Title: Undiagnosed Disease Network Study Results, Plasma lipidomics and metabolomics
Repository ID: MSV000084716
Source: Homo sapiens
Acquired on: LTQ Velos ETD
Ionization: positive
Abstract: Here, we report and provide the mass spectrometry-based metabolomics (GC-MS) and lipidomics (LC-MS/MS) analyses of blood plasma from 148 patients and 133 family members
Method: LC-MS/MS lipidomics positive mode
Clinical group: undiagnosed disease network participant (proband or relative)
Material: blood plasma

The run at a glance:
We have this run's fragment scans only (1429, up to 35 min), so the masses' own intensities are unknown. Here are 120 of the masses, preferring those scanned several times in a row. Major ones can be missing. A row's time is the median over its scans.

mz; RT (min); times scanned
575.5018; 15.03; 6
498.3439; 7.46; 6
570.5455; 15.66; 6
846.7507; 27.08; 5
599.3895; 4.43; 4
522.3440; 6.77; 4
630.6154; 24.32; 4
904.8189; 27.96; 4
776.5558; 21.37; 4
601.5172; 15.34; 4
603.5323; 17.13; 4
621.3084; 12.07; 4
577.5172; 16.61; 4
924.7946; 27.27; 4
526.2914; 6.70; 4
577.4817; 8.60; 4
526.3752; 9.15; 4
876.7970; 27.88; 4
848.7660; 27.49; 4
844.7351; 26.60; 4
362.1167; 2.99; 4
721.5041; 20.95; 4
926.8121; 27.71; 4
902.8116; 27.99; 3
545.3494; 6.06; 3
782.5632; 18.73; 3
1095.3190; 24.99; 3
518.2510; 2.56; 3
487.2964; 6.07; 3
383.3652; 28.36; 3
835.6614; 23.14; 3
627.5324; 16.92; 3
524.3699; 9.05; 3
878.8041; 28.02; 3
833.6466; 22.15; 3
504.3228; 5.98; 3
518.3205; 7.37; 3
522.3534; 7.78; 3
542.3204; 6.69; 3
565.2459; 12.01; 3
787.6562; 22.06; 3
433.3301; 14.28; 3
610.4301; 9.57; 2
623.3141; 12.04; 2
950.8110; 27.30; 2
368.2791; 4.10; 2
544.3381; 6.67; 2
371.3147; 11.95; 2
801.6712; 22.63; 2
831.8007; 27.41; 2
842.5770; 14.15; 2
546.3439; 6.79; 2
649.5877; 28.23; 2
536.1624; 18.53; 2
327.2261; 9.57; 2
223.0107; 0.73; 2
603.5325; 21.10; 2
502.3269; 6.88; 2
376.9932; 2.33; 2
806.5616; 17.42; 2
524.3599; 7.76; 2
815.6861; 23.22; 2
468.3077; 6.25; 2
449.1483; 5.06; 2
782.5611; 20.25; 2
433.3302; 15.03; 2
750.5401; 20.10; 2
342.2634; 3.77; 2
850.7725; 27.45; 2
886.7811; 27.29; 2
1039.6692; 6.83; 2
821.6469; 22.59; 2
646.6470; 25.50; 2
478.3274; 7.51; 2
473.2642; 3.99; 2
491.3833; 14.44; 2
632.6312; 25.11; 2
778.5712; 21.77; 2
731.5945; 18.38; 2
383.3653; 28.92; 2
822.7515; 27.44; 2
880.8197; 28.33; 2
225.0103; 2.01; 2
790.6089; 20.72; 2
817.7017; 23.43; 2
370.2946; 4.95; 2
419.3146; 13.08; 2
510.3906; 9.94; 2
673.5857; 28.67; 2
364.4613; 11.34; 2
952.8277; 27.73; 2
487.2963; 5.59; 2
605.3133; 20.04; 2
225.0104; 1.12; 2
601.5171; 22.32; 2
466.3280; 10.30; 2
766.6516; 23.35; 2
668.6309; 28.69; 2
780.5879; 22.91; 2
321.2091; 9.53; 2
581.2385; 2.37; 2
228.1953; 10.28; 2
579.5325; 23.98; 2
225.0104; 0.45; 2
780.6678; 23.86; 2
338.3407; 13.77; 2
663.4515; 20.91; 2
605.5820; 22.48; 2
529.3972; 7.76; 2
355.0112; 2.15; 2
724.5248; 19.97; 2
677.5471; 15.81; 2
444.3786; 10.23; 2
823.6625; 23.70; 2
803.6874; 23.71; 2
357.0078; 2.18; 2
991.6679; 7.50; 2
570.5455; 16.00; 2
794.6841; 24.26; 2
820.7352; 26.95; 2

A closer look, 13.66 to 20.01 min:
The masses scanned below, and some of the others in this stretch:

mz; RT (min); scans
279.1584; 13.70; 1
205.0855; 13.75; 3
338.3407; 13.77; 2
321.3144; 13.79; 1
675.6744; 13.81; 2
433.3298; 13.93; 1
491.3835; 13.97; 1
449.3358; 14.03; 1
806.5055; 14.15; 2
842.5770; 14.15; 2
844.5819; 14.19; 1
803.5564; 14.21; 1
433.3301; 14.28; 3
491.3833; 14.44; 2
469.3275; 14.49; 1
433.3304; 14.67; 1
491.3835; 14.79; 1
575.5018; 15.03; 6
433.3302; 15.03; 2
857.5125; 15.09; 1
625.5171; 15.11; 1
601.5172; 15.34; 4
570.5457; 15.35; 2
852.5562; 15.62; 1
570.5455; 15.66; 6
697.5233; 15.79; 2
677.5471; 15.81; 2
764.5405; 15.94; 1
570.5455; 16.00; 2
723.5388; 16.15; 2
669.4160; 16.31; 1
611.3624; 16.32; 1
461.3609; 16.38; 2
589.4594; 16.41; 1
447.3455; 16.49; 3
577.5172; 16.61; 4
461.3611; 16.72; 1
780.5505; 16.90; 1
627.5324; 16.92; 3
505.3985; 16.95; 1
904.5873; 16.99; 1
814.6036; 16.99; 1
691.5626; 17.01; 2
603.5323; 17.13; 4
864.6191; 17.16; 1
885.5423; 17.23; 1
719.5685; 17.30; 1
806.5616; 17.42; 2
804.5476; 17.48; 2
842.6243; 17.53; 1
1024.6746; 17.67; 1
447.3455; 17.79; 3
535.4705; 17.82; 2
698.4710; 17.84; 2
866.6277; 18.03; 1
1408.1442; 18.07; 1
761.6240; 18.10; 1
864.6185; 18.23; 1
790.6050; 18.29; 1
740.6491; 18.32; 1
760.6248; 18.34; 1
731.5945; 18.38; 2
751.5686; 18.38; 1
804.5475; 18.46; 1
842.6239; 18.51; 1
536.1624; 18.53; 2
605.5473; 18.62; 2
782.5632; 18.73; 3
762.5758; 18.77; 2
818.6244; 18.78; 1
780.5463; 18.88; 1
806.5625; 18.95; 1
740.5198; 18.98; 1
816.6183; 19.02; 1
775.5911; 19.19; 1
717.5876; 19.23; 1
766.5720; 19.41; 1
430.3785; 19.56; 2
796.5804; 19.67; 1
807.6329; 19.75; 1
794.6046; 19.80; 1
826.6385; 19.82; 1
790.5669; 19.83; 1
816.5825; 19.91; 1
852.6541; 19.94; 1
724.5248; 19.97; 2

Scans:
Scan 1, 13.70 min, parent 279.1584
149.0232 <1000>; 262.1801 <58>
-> Ion C16H23O4+, likely [M+H]+ of C16H22O4; structure open. Likely class: Benzene and substituted derivatives.
Assigned peaks:
149.0232: C8H5O3+

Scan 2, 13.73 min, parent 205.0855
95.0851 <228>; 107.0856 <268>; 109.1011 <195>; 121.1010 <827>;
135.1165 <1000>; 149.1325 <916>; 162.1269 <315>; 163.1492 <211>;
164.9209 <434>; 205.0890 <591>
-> Ion formula C12H13O3+; adduct and structure open. A better scan would help confirm this.

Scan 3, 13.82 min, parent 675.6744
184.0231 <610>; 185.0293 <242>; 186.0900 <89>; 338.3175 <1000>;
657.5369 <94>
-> Ion formula C44H87N2O2+; adduct and structure open. A better scan would help confirm this.

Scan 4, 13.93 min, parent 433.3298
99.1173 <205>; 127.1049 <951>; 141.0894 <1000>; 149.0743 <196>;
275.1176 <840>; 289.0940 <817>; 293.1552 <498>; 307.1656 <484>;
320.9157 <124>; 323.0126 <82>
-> Ion formula probably C27H45O4+. Much of the strong signal is not assigned to this ion.

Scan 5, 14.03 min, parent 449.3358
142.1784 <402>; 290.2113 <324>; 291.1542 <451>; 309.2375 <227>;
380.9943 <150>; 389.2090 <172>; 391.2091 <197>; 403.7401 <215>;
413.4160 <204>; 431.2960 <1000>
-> Ion formula probably C26H45N2O4+. A better scan would help confirm this. Much of the strong signal is not assigned to this ion.

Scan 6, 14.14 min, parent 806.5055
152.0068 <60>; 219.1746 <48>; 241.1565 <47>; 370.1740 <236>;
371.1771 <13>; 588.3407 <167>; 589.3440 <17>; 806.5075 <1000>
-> [M+Na]+ of C48H69N3O6; a weak lead is CC(C)Cc1cc(Cn2c(=O)n(Cc3cc(CC(C)C)c(O)c(C(C)(C)C)c3)c(=O)n(Cc3cc(CC(C)C)c(O)c(C(C)(C)C)c3)c2=O)cc(C(C)(C)C)c1O or something close to it. Likely class: Benzene and substituted derivatives.
Assigned peaks:
152.0068: C3H3N3NaO3+
219.1746: C15H23O+
241.1565: C15H22NaO+
806.5075: C48H69N3NaO6+ (precursor)

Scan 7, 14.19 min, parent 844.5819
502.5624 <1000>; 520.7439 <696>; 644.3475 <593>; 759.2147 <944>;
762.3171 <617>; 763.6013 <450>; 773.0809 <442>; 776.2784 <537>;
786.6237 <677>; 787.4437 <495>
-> Ion formula probably C49H83NO8P+. Much of the strong signal is not assigned to this ion.

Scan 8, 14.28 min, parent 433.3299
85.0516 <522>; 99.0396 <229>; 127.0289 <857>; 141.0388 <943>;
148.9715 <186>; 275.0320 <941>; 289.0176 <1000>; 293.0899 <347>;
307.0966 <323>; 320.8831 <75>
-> Ion formula probably C27H45O4+. A better scan would help confirm this. Much of the strong signal is not assigned to this ion.

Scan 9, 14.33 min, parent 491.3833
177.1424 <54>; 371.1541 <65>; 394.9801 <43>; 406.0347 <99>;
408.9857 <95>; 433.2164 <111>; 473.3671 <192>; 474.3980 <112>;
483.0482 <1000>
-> Ion formula probably C29H51N2O4+. A better scan would help confirm this. Much of the strong signal is not assigned to this ion.

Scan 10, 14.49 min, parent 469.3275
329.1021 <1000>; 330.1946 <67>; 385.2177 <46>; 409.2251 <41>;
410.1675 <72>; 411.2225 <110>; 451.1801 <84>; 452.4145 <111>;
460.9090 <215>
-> Ion formula probably C28H46NaO4+. Another ion of the same compound would help confirm this.

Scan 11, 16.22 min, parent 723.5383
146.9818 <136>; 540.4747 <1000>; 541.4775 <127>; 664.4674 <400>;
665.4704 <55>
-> Tentatively the lipid SM 34:2;O2 (C39H77N2O6P, [M+Na]+).
Assigned peaks:
146.9818: C2H5NaO4P+
664.4674: C36H68NNaO6P+ (loss of C3H9N)

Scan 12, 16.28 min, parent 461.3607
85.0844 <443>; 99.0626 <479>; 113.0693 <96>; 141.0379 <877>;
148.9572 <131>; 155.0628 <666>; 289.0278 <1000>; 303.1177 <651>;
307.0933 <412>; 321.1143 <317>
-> Ion formula probably C29H49O4+. A better scan would help confirm this. Much of the strong signal is not assigned to this ion.

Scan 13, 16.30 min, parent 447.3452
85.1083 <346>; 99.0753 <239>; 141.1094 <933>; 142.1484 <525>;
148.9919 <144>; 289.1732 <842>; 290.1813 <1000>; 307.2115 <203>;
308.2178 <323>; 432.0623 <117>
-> Ion formula probably C28H47O4+. A better scan would help confirm this. Much of the strong signal is not assigned to this ion.

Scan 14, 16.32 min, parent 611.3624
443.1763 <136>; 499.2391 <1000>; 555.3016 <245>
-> Ion formula probably C40H52O3P+. Likely class: Benzene and substituted derivatives.
Structure candidates for C40H51O3P [M+H]+, most likely first:
CC(C)(C)c1ccc(OP(Oc2ccc(-c3ccccc3)cc2)Oc2ccc(C(C)(C)C)cc2C(C)(C)C)c(C(C)(C)C)c1 (in silico) 10%
none of these 90%
Assigned peaks:
443.1763: C28H28O3P+
499.2391: C32H36O3P+
555.3016: C36H44O3P+ (loss of C4H8)

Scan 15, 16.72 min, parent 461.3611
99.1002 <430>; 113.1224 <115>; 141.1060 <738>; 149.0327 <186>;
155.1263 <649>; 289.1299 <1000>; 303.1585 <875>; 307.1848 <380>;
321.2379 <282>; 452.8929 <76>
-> Ion formula probably C29H49O4+. A better scan would help confirm this. Much of the strong signal is not assigned to this ion.

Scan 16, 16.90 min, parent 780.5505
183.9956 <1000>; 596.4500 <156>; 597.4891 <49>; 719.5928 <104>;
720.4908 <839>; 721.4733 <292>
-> Tentatively the lipid PC 36:5 (C44H78NO8P, [M+H]+). A better scan would help confirm this.
Assigned peaks:
597.4891: C39H65O4+
720.4908: C41H71NO7P+ (loss of C3H8O)

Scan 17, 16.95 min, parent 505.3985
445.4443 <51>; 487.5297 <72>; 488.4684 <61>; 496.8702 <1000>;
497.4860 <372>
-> Ion formula probably C30H53N2O4+. A better scan would help confirm this. Much of the strong signal is not assigned to this ion.

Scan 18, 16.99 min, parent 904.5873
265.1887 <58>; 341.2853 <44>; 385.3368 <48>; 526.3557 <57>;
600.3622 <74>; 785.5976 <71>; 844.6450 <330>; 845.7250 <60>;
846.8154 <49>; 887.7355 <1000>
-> Ion formula probably C47H87NO13P+. Much of the strong signal is not assigned to this ion.

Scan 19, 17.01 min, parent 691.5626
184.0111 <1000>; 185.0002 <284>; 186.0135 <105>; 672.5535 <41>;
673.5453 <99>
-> Likely inorganic or metal-containing ion. A better scan would help confirm this.

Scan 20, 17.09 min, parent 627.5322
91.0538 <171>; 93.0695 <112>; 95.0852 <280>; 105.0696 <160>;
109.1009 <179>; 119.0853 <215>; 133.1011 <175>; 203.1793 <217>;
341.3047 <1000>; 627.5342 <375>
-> Ion formula probably C41H71O4+.
Assigned peaks:
91.0538: C7H7+
93.0695: C7H9+
95.0852: C7H11+
105.0696: C8H9+
109.1009: C8H13+
119.0853: C9H11+
133.1011: C10H13+
203.1793: C15H23+
341.3047: C21H41O3+
627.5342: C41H71O4+ (precursor)

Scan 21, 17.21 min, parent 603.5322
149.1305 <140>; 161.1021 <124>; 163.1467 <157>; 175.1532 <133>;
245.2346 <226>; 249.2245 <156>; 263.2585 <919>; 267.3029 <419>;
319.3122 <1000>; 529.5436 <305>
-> Ion formula probably C39H71O4+. A better scan would help confirm this. Much of the strong signal is not assigned to this ion.

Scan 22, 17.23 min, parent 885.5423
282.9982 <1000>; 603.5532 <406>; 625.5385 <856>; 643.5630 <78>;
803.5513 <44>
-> Ion C45H83NaO13P+, likely [M+Na]+ of C45H83O13P; structure open. Likely class: Glycerophospholipids. A better scan would help confirm this.

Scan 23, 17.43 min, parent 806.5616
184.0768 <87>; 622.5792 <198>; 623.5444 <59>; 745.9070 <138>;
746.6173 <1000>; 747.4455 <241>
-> Ion formula probably C46H81NO8P+. A better scan would help confirm this. Much of the strong signal is not assigned to this ion.

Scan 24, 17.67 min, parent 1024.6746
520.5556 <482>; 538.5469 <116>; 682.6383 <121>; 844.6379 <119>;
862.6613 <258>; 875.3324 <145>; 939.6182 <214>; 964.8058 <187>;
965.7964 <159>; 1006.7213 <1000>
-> Ion formula probably C52H98NO18+. A better scan would help confirm this. Much of the strong signal is not assigned to this ion.

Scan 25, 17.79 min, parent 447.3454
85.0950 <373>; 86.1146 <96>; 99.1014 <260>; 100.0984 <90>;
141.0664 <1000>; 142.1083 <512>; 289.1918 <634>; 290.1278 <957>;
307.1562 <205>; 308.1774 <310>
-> Ion formula probably C28H47O4+. A better scan would help confirm this. Much of the strong signal is not assigned to this ion.

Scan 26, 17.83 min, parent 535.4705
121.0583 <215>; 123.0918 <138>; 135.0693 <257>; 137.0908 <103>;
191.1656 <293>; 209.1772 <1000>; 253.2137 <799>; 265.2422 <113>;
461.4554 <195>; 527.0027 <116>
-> Ion formula C34H63O4+; adduct and structure open. A better scan would help confirm this. Much of the strong signal is not assigned to this ion.

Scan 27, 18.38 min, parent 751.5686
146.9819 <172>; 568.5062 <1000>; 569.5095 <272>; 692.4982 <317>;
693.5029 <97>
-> Ion C41H81N2NaO6P+, likely [M+Na]+ of C41H81N2O6P; structure open. Likely class: Sphingolipids.
Assigned peaks:
146.9819: C2H5NaO4P+
692.4982: C38H72NNaO6P+ (loss of C3H9N)

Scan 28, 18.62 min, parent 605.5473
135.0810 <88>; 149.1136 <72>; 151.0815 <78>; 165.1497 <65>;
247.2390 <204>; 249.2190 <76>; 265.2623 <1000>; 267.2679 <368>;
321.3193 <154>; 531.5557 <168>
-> Ion formula probably C39H73O4+.

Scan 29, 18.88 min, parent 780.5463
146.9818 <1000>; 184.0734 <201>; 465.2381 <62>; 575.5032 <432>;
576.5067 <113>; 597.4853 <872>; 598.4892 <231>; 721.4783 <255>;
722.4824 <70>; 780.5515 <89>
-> Tentatively the lipid PC 34:2 (C42H80NO8P, [M+Na]+).
Assigned peaks:
146.9818: C2H5NaO4P+
465.2381: C23H39NaO6P+
721.4783: C39H71NaO8P+ (loss of C3H9N)
780.5515: C42H80NNaO8P+ (precursor)

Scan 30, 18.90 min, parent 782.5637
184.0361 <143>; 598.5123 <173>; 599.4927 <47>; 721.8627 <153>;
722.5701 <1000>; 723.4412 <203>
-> Ion formula probably C44H81NO8P+. A better scan would help confirm this.

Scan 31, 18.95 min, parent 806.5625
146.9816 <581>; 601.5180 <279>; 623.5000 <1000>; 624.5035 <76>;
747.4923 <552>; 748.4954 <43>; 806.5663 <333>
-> Ion formula probably C44H82NNaO8P+. Likely class: Glycerophospholipids.
Assigned peaks:
146.9816: C2H5NaO4P+
747.4923: C41H73NaO8P+ (loss of C3H9N)
806.5663: C44H82NNaO8P+ (precursor)

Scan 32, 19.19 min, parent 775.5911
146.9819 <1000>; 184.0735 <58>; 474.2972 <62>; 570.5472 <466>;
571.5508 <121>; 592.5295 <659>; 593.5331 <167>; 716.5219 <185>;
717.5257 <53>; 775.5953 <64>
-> Ion formula probably C42H84N2O8P+. A better scan would help confirm this.
Assigned peaks:
184.0735: C5H15NO4P+
474.2972: C24H45NO6P+
592.5295: C37H70NO4+
716.5219: C39H75NO8P+ (loss of C3H9N)
775.5953: C42H84N2O8P+ (precursor)

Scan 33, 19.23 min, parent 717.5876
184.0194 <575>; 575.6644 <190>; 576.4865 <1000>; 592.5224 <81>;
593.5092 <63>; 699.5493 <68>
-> Probably SM 35:1;O2, C40H81N2O6P, as [M+H]+. A better scan would help confirm this.

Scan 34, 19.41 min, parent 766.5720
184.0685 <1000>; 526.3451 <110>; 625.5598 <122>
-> Ion formula C44H81NO7P+; adduct and structure open. Much of the strong signal is not assigned to this ion.

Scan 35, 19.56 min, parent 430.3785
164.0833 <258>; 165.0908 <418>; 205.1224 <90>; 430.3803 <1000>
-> Tentative formulas, best first: C25H53NO2P+ 0.11. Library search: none.

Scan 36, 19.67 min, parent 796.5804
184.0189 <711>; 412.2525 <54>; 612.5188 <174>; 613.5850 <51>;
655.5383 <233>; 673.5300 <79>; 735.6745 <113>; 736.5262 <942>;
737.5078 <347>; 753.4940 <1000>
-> Ion formula probably C45H83NO8P+. A better scan would help confirm this. Much of the strong signal is not assigned to this ion.

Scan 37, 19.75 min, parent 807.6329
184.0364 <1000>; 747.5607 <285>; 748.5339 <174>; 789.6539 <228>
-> Probably SM 42:5;O2, C47H87N2O6P, as [M+H]+. A better scan would help confirm this.
Assigned peaks:
184.0364: C4H11NO5P+

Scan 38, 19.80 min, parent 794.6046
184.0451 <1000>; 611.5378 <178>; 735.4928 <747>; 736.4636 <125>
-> Ion formula probably C46H85NO7P+. A better scan would help confirm this.

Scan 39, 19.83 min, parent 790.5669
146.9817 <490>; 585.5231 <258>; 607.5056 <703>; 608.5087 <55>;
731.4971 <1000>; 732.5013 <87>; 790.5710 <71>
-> Ion C44H82NNaO7P+, likely [M+Na]+ of C44H82NO7P; structure open. Likely class: Glycerophospholipids.
Assigned peaks:
146.9817: C2H5NaO4P+
731.4971: C41H73NaO7P+ (loss of C3H9N)
790.5710: C44H82NNaO7P+ (precursor)

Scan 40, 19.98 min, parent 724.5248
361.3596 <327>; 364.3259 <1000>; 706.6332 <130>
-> Tentatively the lipid PE 36:3 (C41H76NO8P, [M+H-H2O]+). A better scan would help confirm this.

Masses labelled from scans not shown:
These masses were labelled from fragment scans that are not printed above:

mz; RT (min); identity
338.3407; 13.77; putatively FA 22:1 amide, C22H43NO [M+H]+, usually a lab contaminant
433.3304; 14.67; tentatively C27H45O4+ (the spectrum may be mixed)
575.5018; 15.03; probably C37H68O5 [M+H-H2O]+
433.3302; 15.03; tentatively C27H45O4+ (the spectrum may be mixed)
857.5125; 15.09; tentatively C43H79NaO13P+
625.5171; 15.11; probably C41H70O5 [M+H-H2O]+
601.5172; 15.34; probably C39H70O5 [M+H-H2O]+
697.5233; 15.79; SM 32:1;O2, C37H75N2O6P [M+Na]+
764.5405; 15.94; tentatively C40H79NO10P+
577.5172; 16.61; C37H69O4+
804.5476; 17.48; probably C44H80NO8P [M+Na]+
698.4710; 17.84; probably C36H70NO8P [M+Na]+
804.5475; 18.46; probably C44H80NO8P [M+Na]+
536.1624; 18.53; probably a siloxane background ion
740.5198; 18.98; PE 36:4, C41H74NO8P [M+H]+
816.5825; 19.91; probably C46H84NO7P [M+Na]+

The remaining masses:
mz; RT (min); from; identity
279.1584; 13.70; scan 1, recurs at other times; probably C16H22O4 [M+H]+ (perhaps background, or a peak's tail)
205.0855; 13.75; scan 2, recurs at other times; probably C12H13O3+ (perhaps background, or a peak's tail)
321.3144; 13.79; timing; probably [M+H-NH3]+ of the molecule that gives 338.3407 (putatively FA 22:1 amide), usually a lab contaminant
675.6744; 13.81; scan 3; probably C44H87N2O2+
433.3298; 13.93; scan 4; tentatively C27H45O4+ (the spectrum may be mixed)
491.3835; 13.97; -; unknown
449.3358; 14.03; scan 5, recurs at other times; tentatively C26H45N2O4+ (the spectrum may be mixed) (perhaps background, or a peak's tail)
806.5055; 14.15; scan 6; tentatively CC(C)Cc1cc(Cn2c(=O)n(Cc3cc(CC(C)C)c(O)c(C(C)(C)C)c3)c(=O)n(Cc3cc(CC(C)C)c(O)c(C(C)(C)C)c3)c2=O)cc(C(C)(C)C)c1O or an isomer, C48H69N3O6 [M+Na]+, usually a lab contaminant
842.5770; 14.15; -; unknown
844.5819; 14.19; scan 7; tentatively C49H83NO8P+ (the spectrum may be mixed)
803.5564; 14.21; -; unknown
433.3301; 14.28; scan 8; tentatively C27H45O4+ (the spectrum may be mixed)
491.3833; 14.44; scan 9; tentatively C29H51N2O4+ (the spectrum may be mixed)
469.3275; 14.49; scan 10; tentatively C28H46NaO4+
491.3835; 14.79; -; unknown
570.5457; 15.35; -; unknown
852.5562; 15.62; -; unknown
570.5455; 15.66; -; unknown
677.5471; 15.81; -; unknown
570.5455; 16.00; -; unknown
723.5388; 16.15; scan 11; tentatively SM 34:2;O2, C39H77N2O6P [M+Na]+
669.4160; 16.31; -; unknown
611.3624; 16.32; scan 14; tentatively C40H52O3P+
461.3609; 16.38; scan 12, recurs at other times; tentatively C29H49O4+ (the spectrum may be mixed) (perhaps background, or a peak's tail)
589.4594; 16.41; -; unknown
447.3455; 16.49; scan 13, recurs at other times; tentatively C28H47O4+ (the spectrum may be mixed) (perhaps background, or a peak's tail)
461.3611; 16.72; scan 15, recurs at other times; tentatively C29H49O4+ (the spectrum may be mixed) (perhaps background, or a peak's tail)
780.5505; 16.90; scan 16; tentatively PC 36:5, C44H78NO8P [M+H]+
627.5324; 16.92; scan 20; tentatively C41H71O4+
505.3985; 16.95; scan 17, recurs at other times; tentatively C30H53N2O4+ (the spectrum may be mixed) (perhaps background, or a peak's tail)
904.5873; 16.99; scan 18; tentatively C47H87NO13P+ (the spectrum may be mixed)
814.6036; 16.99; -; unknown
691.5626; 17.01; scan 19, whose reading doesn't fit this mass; unknown
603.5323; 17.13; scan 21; tentatively C39H71O4+ (the spectrum may be mixed)
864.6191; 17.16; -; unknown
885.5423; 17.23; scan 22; probably C45H83O13P [M+Na]+
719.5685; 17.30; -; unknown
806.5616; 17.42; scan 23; tentatively C46H81NO8P+ (the spectrum may be mixed)
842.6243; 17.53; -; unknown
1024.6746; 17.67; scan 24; tentatively C52H98NO18+ (the spectrum may be mixed)
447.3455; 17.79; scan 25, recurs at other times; tentatively C28H47O4+ (the spectrum may be mixed) (perhaps background, or a peak's tail)
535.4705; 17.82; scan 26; probably C34H63O4+ (the spectrum may be mixed)
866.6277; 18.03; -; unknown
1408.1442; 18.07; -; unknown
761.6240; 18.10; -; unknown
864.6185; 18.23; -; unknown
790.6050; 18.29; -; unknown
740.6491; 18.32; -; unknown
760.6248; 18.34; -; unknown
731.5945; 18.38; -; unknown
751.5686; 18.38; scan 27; probably C41H81N2O6P [M+Na]+
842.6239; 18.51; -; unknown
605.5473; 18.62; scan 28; tentatively C39H73O4+
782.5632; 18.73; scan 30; tentatively C44H81NO8P+
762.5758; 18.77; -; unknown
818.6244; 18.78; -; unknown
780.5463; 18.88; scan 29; tentatively PC 34:2, C42H80NO8P [M+Na]+
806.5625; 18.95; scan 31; tentatively C44H82NNaO8P+
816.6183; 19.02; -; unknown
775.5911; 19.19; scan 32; tentatively C42H84N2O8P+
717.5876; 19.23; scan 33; likely SM 35:1;O2, C40H81N2O6P [M+H]+
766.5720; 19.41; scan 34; probably C44H81NO7P+ (the spectrum may be mixed)
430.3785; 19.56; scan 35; unknown
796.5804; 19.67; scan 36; tentatively C45H83NO8P+ (the spectrum may be mixed)
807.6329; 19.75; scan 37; likely SM 42:5;O2, C47H87N2O6P [M+H]+
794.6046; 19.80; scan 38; tentatively C46H85NO7P+
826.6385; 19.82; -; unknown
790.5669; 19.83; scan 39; probably C44H82NO7P [M+Na]+
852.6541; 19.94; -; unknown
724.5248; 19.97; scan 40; tentatively PE 36:3, C41H76NO8P [M+H-H2O]+

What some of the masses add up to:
- At 13.77 min, 2 masses probably come from one molecule, putatively FA 22:1 amide (C22H43NO), usually a lab contaminant: 338.3407 [M+H]+ and 321.3144 [M+H-NH3]+.